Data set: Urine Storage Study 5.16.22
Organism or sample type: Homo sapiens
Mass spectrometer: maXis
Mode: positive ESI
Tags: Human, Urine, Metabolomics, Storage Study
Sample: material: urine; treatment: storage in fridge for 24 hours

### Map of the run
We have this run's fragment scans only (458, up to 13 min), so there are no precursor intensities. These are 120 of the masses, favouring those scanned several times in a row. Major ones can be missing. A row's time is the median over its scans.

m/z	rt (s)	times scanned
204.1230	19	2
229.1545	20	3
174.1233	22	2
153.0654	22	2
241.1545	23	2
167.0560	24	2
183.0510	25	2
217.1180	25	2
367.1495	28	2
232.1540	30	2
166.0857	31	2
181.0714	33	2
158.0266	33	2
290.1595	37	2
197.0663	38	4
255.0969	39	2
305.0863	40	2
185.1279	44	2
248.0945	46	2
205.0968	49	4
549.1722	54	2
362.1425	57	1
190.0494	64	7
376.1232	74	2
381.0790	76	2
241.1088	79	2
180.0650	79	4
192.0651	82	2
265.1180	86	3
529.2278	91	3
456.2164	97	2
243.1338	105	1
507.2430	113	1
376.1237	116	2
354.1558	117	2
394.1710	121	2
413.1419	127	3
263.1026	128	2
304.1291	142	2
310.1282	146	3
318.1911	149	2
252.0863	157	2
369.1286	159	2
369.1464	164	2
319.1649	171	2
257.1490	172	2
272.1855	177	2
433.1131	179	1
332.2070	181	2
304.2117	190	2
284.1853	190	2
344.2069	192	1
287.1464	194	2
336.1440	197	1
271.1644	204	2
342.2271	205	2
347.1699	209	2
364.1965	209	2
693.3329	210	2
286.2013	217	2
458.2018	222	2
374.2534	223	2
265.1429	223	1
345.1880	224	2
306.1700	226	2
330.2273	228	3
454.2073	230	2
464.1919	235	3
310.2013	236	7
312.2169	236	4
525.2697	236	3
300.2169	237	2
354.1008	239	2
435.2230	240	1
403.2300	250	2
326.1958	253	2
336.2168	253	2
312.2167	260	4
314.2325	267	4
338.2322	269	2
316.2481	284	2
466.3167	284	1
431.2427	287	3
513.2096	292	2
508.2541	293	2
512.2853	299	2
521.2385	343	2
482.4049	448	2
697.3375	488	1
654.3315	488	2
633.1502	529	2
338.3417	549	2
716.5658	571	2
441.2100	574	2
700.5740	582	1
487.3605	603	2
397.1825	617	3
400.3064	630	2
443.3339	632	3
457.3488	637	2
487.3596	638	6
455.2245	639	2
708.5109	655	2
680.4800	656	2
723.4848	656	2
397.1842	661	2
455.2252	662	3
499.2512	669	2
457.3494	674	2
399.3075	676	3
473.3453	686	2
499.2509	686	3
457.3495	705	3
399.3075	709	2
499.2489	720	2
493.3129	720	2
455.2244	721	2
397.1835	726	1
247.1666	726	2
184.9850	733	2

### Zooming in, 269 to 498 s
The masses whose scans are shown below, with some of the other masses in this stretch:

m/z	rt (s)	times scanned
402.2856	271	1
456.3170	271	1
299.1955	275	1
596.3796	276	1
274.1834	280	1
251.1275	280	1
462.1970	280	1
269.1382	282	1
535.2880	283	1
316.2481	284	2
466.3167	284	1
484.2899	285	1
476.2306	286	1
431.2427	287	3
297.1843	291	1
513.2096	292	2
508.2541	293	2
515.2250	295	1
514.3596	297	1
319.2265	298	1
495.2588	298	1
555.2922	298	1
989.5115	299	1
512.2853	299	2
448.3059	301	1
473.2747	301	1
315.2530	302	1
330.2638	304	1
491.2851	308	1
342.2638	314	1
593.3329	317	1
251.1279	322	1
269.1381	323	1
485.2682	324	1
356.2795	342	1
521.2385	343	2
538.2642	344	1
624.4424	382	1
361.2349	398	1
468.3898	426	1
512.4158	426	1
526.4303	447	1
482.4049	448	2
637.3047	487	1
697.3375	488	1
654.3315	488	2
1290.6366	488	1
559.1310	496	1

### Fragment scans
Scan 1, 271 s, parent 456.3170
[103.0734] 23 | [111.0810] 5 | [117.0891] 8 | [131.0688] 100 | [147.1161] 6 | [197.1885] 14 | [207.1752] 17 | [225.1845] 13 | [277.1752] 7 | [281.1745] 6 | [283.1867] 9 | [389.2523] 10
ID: Likely formula C21H42O9 ([M+NH4]+, ion C21H46NO9+). Estimated probability 0.82.
Peaks:
- 389.2523 = C20H37O7+
- 225.1845 = C14H25O2+
- 197.1885 = C13H25O+
- 147.1161 = C11H15+
- 131.0688 = C6H11O3+

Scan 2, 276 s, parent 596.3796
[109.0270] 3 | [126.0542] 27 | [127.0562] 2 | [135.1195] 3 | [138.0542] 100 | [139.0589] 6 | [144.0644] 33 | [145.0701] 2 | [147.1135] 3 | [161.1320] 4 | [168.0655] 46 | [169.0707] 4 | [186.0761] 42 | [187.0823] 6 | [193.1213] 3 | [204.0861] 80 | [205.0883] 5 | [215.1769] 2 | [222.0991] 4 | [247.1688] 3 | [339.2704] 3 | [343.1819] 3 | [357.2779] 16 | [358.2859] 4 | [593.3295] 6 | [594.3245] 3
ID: [M+H]+ of C32H53NO9; a weak lead is CC(=O)NC1C(OC2CC3C4CCC(C(C)CCC(=O)O)C4(C)CCC3C3(C)CCC(O)CC23)OC(CO)C(O)C1O or something close to it. Estimated probability 0.52.
Candidates for C32H53NO9 [M+H]+, with the chance of each:
- CC(=O)NC1C(OC2CC3C4CCC(C(C)CCC(=O)O)C4(C)CCC3C3(C)CCC(O)CC23)OC(CO)C(O)C1O (11%)
- CC(=O)NC1C(OC2CCC3(C)C(C2)CC(O)C2C3CCC3(C)C(C(C)CCC(=O)O)CCC23)OC(CO)C(O)C1O (8%)
- CC(=O)NC1C(OC2CC3CC(O)CCC3(C)C3CCC4(C)C(C(C)CCC(=O)O)CCC4C23)OC(CO)C(O)C1O (5%)
- CC(=O)NC1C(OC2CCC3(C)C(CCC4C3CC(O)C3(C)C(C(C)CCC(=O)O)CCC43)C2)OC(CO)C(O)C1O (5%)
- CC(=O)NC1C(OC2CCC3(C)C(C2)C(O)CC2C4CCC(C(C)CCC(=O)O)C4(C)CCC23)OC(CO)C(O)C1O (4%)
- none of these (67%)
Peaks:
- 357.2779 = C24H37O2+
- 204.0861 = C8H14NO5+
- 186.0761 = C8H12NO4+
- 168.0655 = C8H10NO3+
- 144.0644 = C6H10NO3+
- 138.0542 = C7H8NO2+
- 126.0542 = C6H8NO2+

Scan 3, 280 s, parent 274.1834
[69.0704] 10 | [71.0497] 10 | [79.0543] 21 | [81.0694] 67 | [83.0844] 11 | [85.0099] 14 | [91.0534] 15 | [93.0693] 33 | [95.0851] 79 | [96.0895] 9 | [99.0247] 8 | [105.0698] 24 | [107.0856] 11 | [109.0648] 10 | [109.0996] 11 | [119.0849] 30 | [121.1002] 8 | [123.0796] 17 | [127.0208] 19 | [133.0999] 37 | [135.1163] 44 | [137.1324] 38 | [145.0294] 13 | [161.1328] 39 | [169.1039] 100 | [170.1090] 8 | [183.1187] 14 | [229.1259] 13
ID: Tentative composition C14H28NO2S+. Estimated probability 0.76.
Peaks:
- 229.1259 = C12H21O2S+ (C2H7N lost)
- 183.1187 = C11H19S+ (C3H9NO2 lost)
- 169.1039 = C10H17S+ (C4H11NO2 lost)
- 137.1324 = C10H17+ (C4H11NO2S lost)
- 135.1163 = C10H15+
- 133.0999 = C10H13+
- 127.0208 = C6H7OS+
- 123.0796 = C8H11O+
- 121.1002 = C9H13+
- 119.0849 = C9H11+
- 109.0648 = C7H9O+
- 107.0856 = C8H11+
- 105.0698 = C8H9+
- 95.0851 = C7H11+ (C7H17NO2S lost)
- 93.0693 = C7H9+
- 91.0534 = C7H7+
- 85.0099 = C4H5S+ (C10H23NO2 lost)
- 83.0844 = C6H11+ (C8H17NO2S lost)
- 81.0694 = C6H9+ (C8H19NO2S lost)
- 79.0543 = C6H7+
- 71.0497 = C4H7O+
- 69.0704 = C5H9+

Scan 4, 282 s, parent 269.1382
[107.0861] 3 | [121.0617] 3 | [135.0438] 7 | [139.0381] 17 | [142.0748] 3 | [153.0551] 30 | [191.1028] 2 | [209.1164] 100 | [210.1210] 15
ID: Tentatively CCCCCc1oc(CCC(=O)O)c(C(=O)O)c1C (C14H20O5, [M+H]+). Estimated probability 0.53.
Candidates for C14H20O5 [M+H]+, with the chance of each:
- CCCCCc1oc(CCC(=O)O)c(C(=O)O)c1C (53%)
- none of these (47%)
Peaks:
- 209.1164 = C12H17O3+ (C2H4O2 lost)
- 139.0381 = C7H7O3+ (C7H14O2 lost)
- 135.0438 = C8H7O2+ (C6H14O3 lost)

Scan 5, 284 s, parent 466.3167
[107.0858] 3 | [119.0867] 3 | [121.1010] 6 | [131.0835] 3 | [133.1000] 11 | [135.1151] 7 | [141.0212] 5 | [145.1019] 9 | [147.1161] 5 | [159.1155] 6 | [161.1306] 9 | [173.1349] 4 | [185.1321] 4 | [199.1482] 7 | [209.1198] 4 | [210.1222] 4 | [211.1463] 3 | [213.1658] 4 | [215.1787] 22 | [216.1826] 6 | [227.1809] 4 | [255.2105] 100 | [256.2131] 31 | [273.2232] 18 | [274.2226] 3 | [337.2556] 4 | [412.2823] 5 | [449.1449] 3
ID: Small ions: 159.1155 C12H15+, 133.1000 C10H13+, 121.1010 C9H13+. Formula: undetermined. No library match.

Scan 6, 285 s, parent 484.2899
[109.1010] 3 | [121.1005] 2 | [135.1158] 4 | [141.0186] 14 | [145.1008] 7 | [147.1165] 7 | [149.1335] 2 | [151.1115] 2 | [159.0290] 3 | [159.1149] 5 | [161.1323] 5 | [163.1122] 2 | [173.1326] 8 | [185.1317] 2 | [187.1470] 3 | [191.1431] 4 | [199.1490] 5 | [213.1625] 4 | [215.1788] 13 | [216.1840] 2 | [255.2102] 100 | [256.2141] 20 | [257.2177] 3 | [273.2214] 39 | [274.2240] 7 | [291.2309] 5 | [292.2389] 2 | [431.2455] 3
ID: Likely Androsterone glucuronide, CC12CCC3C(CCC4CC(OC5OC(C(=O)O)C(O)C(O)C5O)CCC43C)C1CCC2=O or a close isomer (C25H38O8, [M+NH4]+). Estimated probability 0.75. Likely class: Steroids and steroid derivatives.
Peaks:
- 291.2309 = C19H31O2+ (C6H11NO6 lost)
- 273.2214 = C19H29O+
- 255.2102 = C19H27+
- 215.1788 = C16H23+
- 191.1431 = C13H19O+
- 173.1326 = C13H17+
- 161.1323 = C12H17+
- 147.1165 = C11H15+
- 145.1008 = C11H13+
- 141.0186 = C6H5O4+

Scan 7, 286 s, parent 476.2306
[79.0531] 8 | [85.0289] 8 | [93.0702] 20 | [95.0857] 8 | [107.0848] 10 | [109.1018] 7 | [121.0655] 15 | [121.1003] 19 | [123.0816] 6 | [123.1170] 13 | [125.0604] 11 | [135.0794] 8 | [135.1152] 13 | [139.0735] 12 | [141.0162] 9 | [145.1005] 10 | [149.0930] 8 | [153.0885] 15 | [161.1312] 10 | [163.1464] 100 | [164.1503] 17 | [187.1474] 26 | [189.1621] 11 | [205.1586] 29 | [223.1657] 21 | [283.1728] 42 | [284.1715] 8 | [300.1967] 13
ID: Mass differences fit C6H8O6 to 300.1967. Small ions: 161.1312 C12H17+, 145.1005 C11H13+, 123.1170 C9H15+, 121.1003 C9H13+, 107.0848 C8H11+, 95.0857 C7H11+, 93.0702 C7H9+, 85.0289 C4H5O2+, 79.0531 C6H7+. Formula: undetermined. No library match.

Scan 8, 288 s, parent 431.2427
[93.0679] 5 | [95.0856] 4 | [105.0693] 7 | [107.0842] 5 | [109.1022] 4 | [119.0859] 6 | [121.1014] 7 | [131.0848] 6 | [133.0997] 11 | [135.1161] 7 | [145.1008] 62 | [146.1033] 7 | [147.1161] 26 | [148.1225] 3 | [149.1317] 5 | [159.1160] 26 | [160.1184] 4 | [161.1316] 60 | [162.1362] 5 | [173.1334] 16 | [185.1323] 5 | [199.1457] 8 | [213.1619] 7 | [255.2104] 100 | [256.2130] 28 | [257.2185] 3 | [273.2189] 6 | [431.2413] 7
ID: Elutes with scan 6, and the two masses fit one molecule, C25H38O8, as [M+NH4]+ there and [M+H-2H2O]+ here. Likely Androsterone glucuronide, CC12CCC3C(CCC4CC(OC5OC(C(=O)O)C(O)C(O)C5O)CCC43C)C1CCC2=O or a close isomer (C25H38O8, [M+H-2H2O]+). Estimated probability 0.82. Likely class: Steroids and steroid derivatives.
Peaks:
- 431.2413 = C25H35O6+ precursor
- 273.2189 = C19H29O+ (C6H6O5 lost)
- 255.2104 = C19H27+ (C6H8O6 lost)
- 213.1619 = C16H21+
- 185.1323 = C14H17+
- 161.1316 = C12H17+
- 159.1160 = C12H15+
- 149.1317 = C11H17+
- 147.1161 = C11H15+
- 145.1008 = C11H13+
- 135.1161 = C10H15+
- 133.0997 = C10H13+
- 131.0848 = C10H11+
- 121.1014 = C9H13+
- 119.0859 = C9H11+
- 107.0842 = C8H11+
- 105.0693 = C8H9+
- 95.0856 = C7H11+

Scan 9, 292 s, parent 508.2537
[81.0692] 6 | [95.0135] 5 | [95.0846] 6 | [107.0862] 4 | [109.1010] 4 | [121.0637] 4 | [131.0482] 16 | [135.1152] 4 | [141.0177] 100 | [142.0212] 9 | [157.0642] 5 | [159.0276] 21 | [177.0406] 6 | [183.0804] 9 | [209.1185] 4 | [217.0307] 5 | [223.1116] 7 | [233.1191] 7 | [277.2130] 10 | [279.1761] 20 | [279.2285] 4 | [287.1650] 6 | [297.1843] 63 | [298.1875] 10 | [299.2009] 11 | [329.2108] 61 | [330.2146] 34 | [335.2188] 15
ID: Likely formula C26H34O9 ([M+NH4]+, ion C26H38NO9+). Estimated probability 0.84.
Peaks:
- 335.2188 = C20H31O4+ (C6H7NO5 lost)
- 329.2108 = C21H29O3+ (C5H9NO6 lost)
- 299.2009 = C20H27O2+
- 297.1843 = C20H25O2+
- 223.1116 = C16H15O+
- 183.0804 = C13H11O+
- 159.0276 = C6H7O5+
- 157.0642 = C11H9O+
- 141.0177 = C6H5O4+
- 131.0482 = C9H7O+
- 121.0637 = C8H9O+
- 109.1010 = C8H13+
- 95.0846 = C7H11+
- 81.0692 = C6H9+

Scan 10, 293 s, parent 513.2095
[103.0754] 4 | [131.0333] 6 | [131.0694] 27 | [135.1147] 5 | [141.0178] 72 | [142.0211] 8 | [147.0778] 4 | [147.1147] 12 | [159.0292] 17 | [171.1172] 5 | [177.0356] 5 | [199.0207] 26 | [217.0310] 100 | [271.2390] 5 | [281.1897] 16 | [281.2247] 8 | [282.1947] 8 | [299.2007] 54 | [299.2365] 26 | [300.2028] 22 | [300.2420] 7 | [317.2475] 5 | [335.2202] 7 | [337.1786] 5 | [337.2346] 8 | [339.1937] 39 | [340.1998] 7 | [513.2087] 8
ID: Elutes with scan 9, and together they fit one molecule, C26H34O9, as [M+NH4]+ there and [M+Na]+ here. The ion is then C26H34NaO9+.
Peaks:
- 513.2087 = C26H34NaO9+ precursor
- 337.1786 = C22H25O3+ (C4H9NaO6 lost)
- 335.2202 = C20H31O4+ (C6H3NaO5 lost)
- 299.2365 = C21H31O+
- 299.2007 = C20H27O2+
- 281.2247 = C21H29+
- 281.1897 = C20H25O+
- 217.0310 = C6H10NaO7+
- 199.0207 = C6H8NaO6+
- 177.0356 = C4H10NaO6+
- 147.0778 = C8H12NaO+
- 141.0178 = C6H5O4+
- 131.0694 = C6H11O3+
- 131.0333 = C5H7O4+
- 103.0754 = C5H11O2+

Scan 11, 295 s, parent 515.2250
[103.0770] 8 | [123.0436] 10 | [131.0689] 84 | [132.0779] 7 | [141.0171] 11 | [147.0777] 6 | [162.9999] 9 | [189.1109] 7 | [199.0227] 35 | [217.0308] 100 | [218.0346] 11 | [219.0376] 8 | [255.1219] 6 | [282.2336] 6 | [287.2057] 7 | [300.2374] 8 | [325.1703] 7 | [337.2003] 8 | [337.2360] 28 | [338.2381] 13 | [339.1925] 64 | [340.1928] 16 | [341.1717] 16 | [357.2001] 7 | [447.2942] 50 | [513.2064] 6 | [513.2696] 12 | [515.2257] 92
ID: Likely formula C26H36O9 ([M+Na]+, ion C26H36NaO9+). Estimated probability 0.87.
Peaks:
- 515.2257 = C26H36NaO9+ precursor
- 357.2001 = C20H30NaO4+ (C6H6O5 lost)
- 339.1925 = C20H28NaO3+ (C6H8O6 lost)
- 337.2360 = C20H33O4+ (C6H3NaO5 lost)
- 337.2003 = C19H29O5+ (C7H7NaO4 lost)
- 255.1219 = C13H19O5+
- 217.0308 = C6H10NaO7+
- 199.0227 = C8H7O6+
- 189.1109 = C9H17O4+
- 162.9999 = C6H4NaO4+
- 147.0777 = C8H12NaO+
- 141.0171 = C6H5O4+
- 131.0689 = C6H11O3+
- 123.0436 = C7H7O2+

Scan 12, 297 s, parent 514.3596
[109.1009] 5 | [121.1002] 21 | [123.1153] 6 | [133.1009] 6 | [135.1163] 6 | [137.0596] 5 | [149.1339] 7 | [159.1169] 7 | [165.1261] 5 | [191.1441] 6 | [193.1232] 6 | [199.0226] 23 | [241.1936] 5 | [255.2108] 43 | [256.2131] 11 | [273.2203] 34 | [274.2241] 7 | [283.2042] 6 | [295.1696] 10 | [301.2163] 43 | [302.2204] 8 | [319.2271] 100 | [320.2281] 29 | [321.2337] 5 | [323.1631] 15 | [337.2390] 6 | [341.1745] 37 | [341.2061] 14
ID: Small ions: 159.1169 C12H15+, 135.1163 C10H15+, 133.1009 C10H13+, 121.1002 C9H13+, 109.1009 C8H13+. Formula: undetermined. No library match.

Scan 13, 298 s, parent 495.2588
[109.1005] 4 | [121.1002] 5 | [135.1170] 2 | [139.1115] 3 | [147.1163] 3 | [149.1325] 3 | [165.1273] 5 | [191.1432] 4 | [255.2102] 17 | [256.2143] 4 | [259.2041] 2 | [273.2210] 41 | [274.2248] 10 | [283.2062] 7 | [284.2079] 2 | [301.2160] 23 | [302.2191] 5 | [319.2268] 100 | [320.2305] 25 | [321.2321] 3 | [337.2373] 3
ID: Tentative composition C26H39O9+. Estimated probability 0.62.
Candidates for C26H38O9 [M+H]+, with the chance of each:
- CC12CCC3C(CCC4C(C)(C(=O)OC5OC(C(=O)O)C(O)C(O)C5O)CCCC34C)(CC1=O)C2 (in silico) (11%)
- none of these (89%)
Peaks:
- 319.2268 = C20H31O3+ (C6H8O6 lost)
- 301.2160 = C20H29O2+ (C6H10O7 lost)
- 283.2062 = C20H27O+
- 273.2210 = C19H29O+
- 255.2102 = C19H27+
- 165.1273 = C11H17O+
- 121.1002 = C9H13+

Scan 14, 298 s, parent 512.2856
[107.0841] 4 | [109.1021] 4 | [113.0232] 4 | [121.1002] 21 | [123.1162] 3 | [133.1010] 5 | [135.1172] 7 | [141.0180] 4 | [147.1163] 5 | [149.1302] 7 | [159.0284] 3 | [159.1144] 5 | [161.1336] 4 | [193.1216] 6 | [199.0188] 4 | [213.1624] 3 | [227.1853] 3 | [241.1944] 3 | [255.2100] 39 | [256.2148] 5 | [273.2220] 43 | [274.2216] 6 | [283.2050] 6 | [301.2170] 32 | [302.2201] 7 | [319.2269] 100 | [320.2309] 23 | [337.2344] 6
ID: Likely formula C26H38O9 ([M+NH4]+, ion C26H42NO9+). Estimated probability 0.89.
Peaks:
- 337.2344 = C20H33O4+ (C6H9NO5 lost)
- 319.2269 = C20H31O3+ (C6H11NO6 lost)
- 283.2050 = C20H27O+
- 255.2100 = C19H27+
- 193.1216 = C12H17O2+
- 147.1163 = C11H15+
- 141.0180 = C6H5O4+
- 135.1172 = C10H15+
- 133.1010 = C10H13+
- 121.1002 = C9H13+

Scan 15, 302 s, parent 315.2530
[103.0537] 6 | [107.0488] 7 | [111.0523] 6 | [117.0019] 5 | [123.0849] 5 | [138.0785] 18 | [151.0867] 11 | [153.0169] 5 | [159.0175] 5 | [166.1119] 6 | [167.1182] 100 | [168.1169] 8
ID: Small ions: 103.0537 C8H7+. Formula: undetermined. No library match.

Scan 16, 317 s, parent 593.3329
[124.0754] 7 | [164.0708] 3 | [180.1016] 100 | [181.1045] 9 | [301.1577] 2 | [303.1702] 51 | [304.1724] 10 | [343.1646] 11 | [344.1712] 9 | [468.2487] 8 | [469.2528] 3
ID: Tentatively Urobilinogen, CCC1=C(C)C(Cc2[nH]c(Cc3[nH]c(CC4NC(=O)C(C)=C4CC)c(C)c3CCC(=O)O)c(CCC(=O)O)c2C)NC1=O (C33H44N4O6, [M+H]+). Estimated probability 0.69. Likely class: Tetrapyrroles and derivatives.
Candidates for C33H44N4O6 [M+H]+, with the chance of each:
- Urobilinogen, CCC1=C(C)C(Cc2[nH]c(Cc3[nH]c(CC4NC(=O)C(C)=C4CC)c(C)c3CCC(=O)O)c(CCC(=O)O)c2C)NC1=O (69%)
- CCC1=C(C)C(Cc2[nH]c(Cc3[nH]c(CC4NC(=O)C(CC)=C4C)c(C)c3CCC(=O)O)c(CCC(=O)O)c2C)NC1=O (6%)
- none of these (25%)
Peaks:
- 343.1646 = C19H23N2O4+
- 303.1702 = C17H23N2O3+
- 180.1016 = C10H14NO2+
- 124.0754 = C7H10NO+

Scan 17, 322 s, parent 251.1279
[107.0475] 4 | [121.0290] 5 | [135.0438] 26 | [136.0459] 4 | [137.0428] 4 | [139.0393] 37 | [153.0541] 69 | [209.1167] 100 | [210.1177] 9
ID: Likely formula C14H18O4 ([M+H]+, ion C14H19O4+). Estimated probability 0.79.
Peaks:
- 209.1167 = C12H17O3+ (C2H2O lost)
- 153.0541 = C8H9O3+ (C6H10O lost)
- 139.0393 = C7H7O3+ (C7H12O lost)
- 135.0438 = C8H7O2+ (C6H12O2 lost)

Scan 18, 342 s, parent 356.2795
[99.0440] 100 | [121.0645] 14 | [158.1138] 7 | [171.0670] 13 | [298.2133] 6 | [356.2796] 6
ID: Tentative composition C20H38NO4+. Estimated probability 0.81.
Peaks:
- 356.2796 = C20H38NO4+ precursor
- 121.0645 = C8H9O+
- 99.0440 = C5H7O2+

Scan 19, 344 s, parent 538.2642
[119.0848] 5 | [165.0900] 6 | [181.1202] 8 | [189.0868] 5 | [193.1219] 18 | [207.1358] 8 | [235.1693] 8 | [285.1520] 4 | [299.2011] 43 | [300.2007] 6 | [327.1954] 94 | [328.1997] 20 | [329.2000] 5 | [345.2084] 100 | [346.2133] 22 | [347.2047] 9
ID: Tentative composition C27H40NO10+. Estimated probability 0.66.
Peaks:
- 347.2047 = C17H31O7+ (C10H9NO3 lost)
- 345.2084 = C24H27NO+•
- 327.1954 = C21H27O3+
- 299.2011 = C20H27O2+
- 235.1693 = C15H23O2+
- 193.1219 = C12H17O2+
- 165.0900 = C10H13O2+
- 119.0848 = C9H11+

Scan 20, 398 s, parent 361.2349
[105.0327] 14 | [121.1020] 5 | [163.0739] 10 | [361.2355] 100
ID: Tentative composition C20H34NaO4+. A better scan would help confirm this. Estimated probability 0.72.
Peaks:
- 361.2355 = C20H34NaO4+ precursor
- 163.0739 = C10H11O2+
- 105.0327 = C7H5O+

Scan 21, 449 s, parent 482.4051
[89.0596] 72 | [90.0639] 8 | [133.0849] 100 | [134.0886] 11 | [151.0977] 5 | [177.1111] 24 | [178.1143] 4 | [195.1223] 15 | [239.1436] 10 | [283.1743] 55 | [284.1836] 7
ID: Likely formula C25H52O7 ([M+NH4]+, ion C25H56NO7+). Estimated probability 0.88.
Candidates for C25H52O7 [M+NH4]+, with the chance of each:
- CCCCCCCCCCCCCOCCOCCOCCOCCOCCOCCO (27%)
- CCCCCCCCCCCC(C)OCCOCCOCCOCCOCCOCCO (in silico) (8%)
- none of these (65%)
Peaks:
- 283.1743 = C12H27O7+ (C13H29N lost)
- 195.1223 = C8H19O5+

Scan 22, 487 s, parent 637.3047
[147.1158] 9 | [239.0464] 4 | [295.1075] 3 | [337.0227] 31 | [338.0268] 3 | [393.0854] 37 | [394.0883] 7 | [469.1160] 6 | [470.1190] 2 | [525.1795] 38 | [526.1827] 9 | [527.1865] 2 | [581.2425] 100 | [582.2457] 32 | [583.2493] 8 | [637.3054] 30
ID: Tentative composition C33H51O8P2+. Estimated probability 0.58.
Candidates for C33H50O8P2 [M+H]+, with the chance of each:
- CC(C)(C)c1ccc(OP2(=O)OCC3(CO2)COP(=O)(Oc2ccc(C(C)(C)C)cc2C(C)(C)C)OC3)c(C(C)(C)C)c1 (47%)
- none of these (53%)
Peaks:
- 637.3054 = C33H51O8P2+ precursor
- 581.2425 = C29H43O8P2+ (C4H8 lost)
- 525.1795 = C25H35O8P2+ (C8H16 lost)
- 469.1160 = C21H27O8P2+ (C12H24 lost)
- 393.0854 = C15H23O8P2+
- 239.0464 = C11H12O4P+
- 147.1158 = C11H15+

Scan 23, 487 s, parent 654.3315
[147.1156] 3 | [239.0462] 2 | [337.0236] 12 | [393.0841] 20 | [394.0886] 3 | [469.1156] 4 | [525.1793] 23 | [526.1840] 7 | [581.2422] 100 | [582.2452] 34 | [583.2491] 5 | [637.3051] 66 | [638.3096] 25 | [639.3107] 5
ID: Tentative composition C33H54NO8P2+. The call may need more than this one scan. Estimated probability 0.65.
Candidates for C33H50O8P2 [M+NH4]+, with the chance of each:
- CC(C)(C)c1ccc(OP2(=O)OCC3(CO2)COP(=O)(Oc2ccc(C(C)(C)C)cc2C(C)(C)C)OC3)c(C(C)(C)C)c1 (34%)
- none of these (66%)
Peaks:
- 637.3051 = C33H51O8P2+ (NH3 lost)
- 581.2422 = C29H43O8P2+ (C4H11N lost)
- 525.1793 = C25H35O8P2+ (C8H19N lost)
- 469.1156 = C21H27O8P2+ (C12H27N lost)
- 393.0841 = C15H23O8P2+

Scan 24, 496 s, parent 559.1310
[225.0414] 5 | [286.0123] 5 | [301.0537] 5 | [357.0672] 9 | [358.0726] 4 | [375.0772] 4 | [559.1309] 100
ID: Reads as siloxane background ion. A better scan would help confirm this. Estimated probability 0.93.

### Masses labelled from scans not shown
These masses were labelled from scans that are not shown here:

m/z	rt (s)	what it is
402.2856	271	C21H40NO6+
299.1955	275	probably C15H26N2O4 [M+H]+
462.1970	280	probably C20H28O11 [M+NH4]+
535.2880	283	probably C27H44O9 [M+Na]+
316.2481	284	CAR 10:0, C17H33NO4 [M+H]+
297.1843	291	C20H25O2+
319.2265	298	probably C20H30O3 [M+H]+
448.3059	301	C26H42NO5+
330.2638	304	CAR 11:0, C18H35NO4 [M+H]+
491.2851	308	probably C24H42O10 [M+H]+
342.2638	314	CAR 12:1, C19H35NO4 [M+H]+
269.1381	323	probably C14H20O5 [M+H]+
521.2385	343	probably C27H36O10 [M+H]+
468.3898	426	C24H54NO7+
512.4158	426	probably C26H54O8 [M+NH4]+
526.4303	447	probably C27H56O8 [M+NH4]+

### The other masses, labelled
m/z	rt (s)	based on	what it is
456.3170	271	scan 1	probably C21H42O9 [M+NH4]+
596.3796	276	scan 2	tentatively CC(=O)NC1C(OC2CC3C4CCC(C(C)CCC(=O)O)C4(C)CCC3C3(C)CCC(O)CC23)OC(CO)C(O)C1O or an isomer, C32H53NO9 [M+H]+
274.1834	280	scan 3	tentatively C14H28NO2S+
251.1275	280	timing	probably [M+H-H2O]+ of the molecule that gives 269.1382 (tentatively CCCCCc1oc(CCC(=O)O)c(C(=O)O)c1C)
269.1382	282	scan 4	tentatively CCCCCc1oc(CCC(=O)O)c(C(=O)O)c1C, C14H20O5 [M+H]+
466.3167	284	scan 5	no label
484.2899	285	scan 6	likely Androsterone glucuronide or an isomer, C25H38O8 [M+NH4]+
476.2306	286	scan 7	no label
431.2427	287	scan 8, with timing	probably [M+H-2H2O]+ of the molecule that gives 484.2899 (likely Androsterone glucuronide or an isomer)
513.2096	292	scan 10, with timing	probably [M+Na]+ of the molecule that gives 508.2541 (C26H34O9)
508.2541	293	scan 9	probably C26H34O9 [M+NH4]+
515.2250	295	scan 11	probably C26H36O9 [M+Na]+
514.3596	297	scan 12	no label
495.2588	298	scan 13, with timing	probably [M+H]+ of the molecule that gives 512.2853 (C26H38O9)
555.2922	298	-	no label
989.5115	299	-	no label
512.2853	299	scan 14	probably C26H38O9 [M+NH4]+
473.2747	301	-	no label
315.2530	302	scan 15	no label
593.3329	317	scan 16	tentatively Urobilinogen, C33H44N4O6 [M+H]+
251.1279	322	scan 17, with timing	probably [M+H-H2O]+ of the molecule that gives 269.1381 (C14H20O5)
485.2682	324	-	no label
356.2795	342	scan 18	tentatively C20H38NO4+
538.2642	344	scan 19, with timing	probably [M+NH4]+ of the molecule that gives 521.2385 (C27H36O10)
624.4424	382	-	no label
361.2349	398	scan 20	tentatively C20H34NaO4+
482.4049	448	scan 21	probably C25H52O7 [M+NH4]+
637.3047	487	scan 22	tentatively C33H51O8P2+
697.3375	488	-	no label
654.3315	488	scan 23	tentatively C33H54NO8P2+
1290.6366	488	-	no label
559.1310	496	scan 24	probably a siloxane background ion

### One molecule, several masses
- At 282 s, 2 masses probably come from one molecule, tentatively CCCCCc1oc(CCC(=O)O)c(C(=O)O)c1C (C14H20O5): 269.1382 [M+H]+ and 251.1275 [M+H-H2O]+.
- At 285 s, 2 masses probably come from one molecule, likely Androsterone glucuronide or an isomer (C25H38O8): 484.2899 [M+NH4]+ and 431.2427 [M+H-2H2O]+.
- At 293 s, 2 masses probably come from one molecule, C26H34O9: 508.2541 [M+NH4]+ and 513.2096 [M+Na]+.
- At 299 s, 2 masses probably come from one molecule, C26H38O9: 512.2853 [M+NH4]+ and 495.2588 [M+H]+.
- At 323 s, 2 masses probably come from one molecule, C14H20O5: 269.1381 [M+H]+ and 251.1279 [M+H-H2O]+.
- At 343 s, 2 masses probably come from one molecule, C27H36O10: 521.2385 [M+H]+ and 538.2642 [M+NH4]+.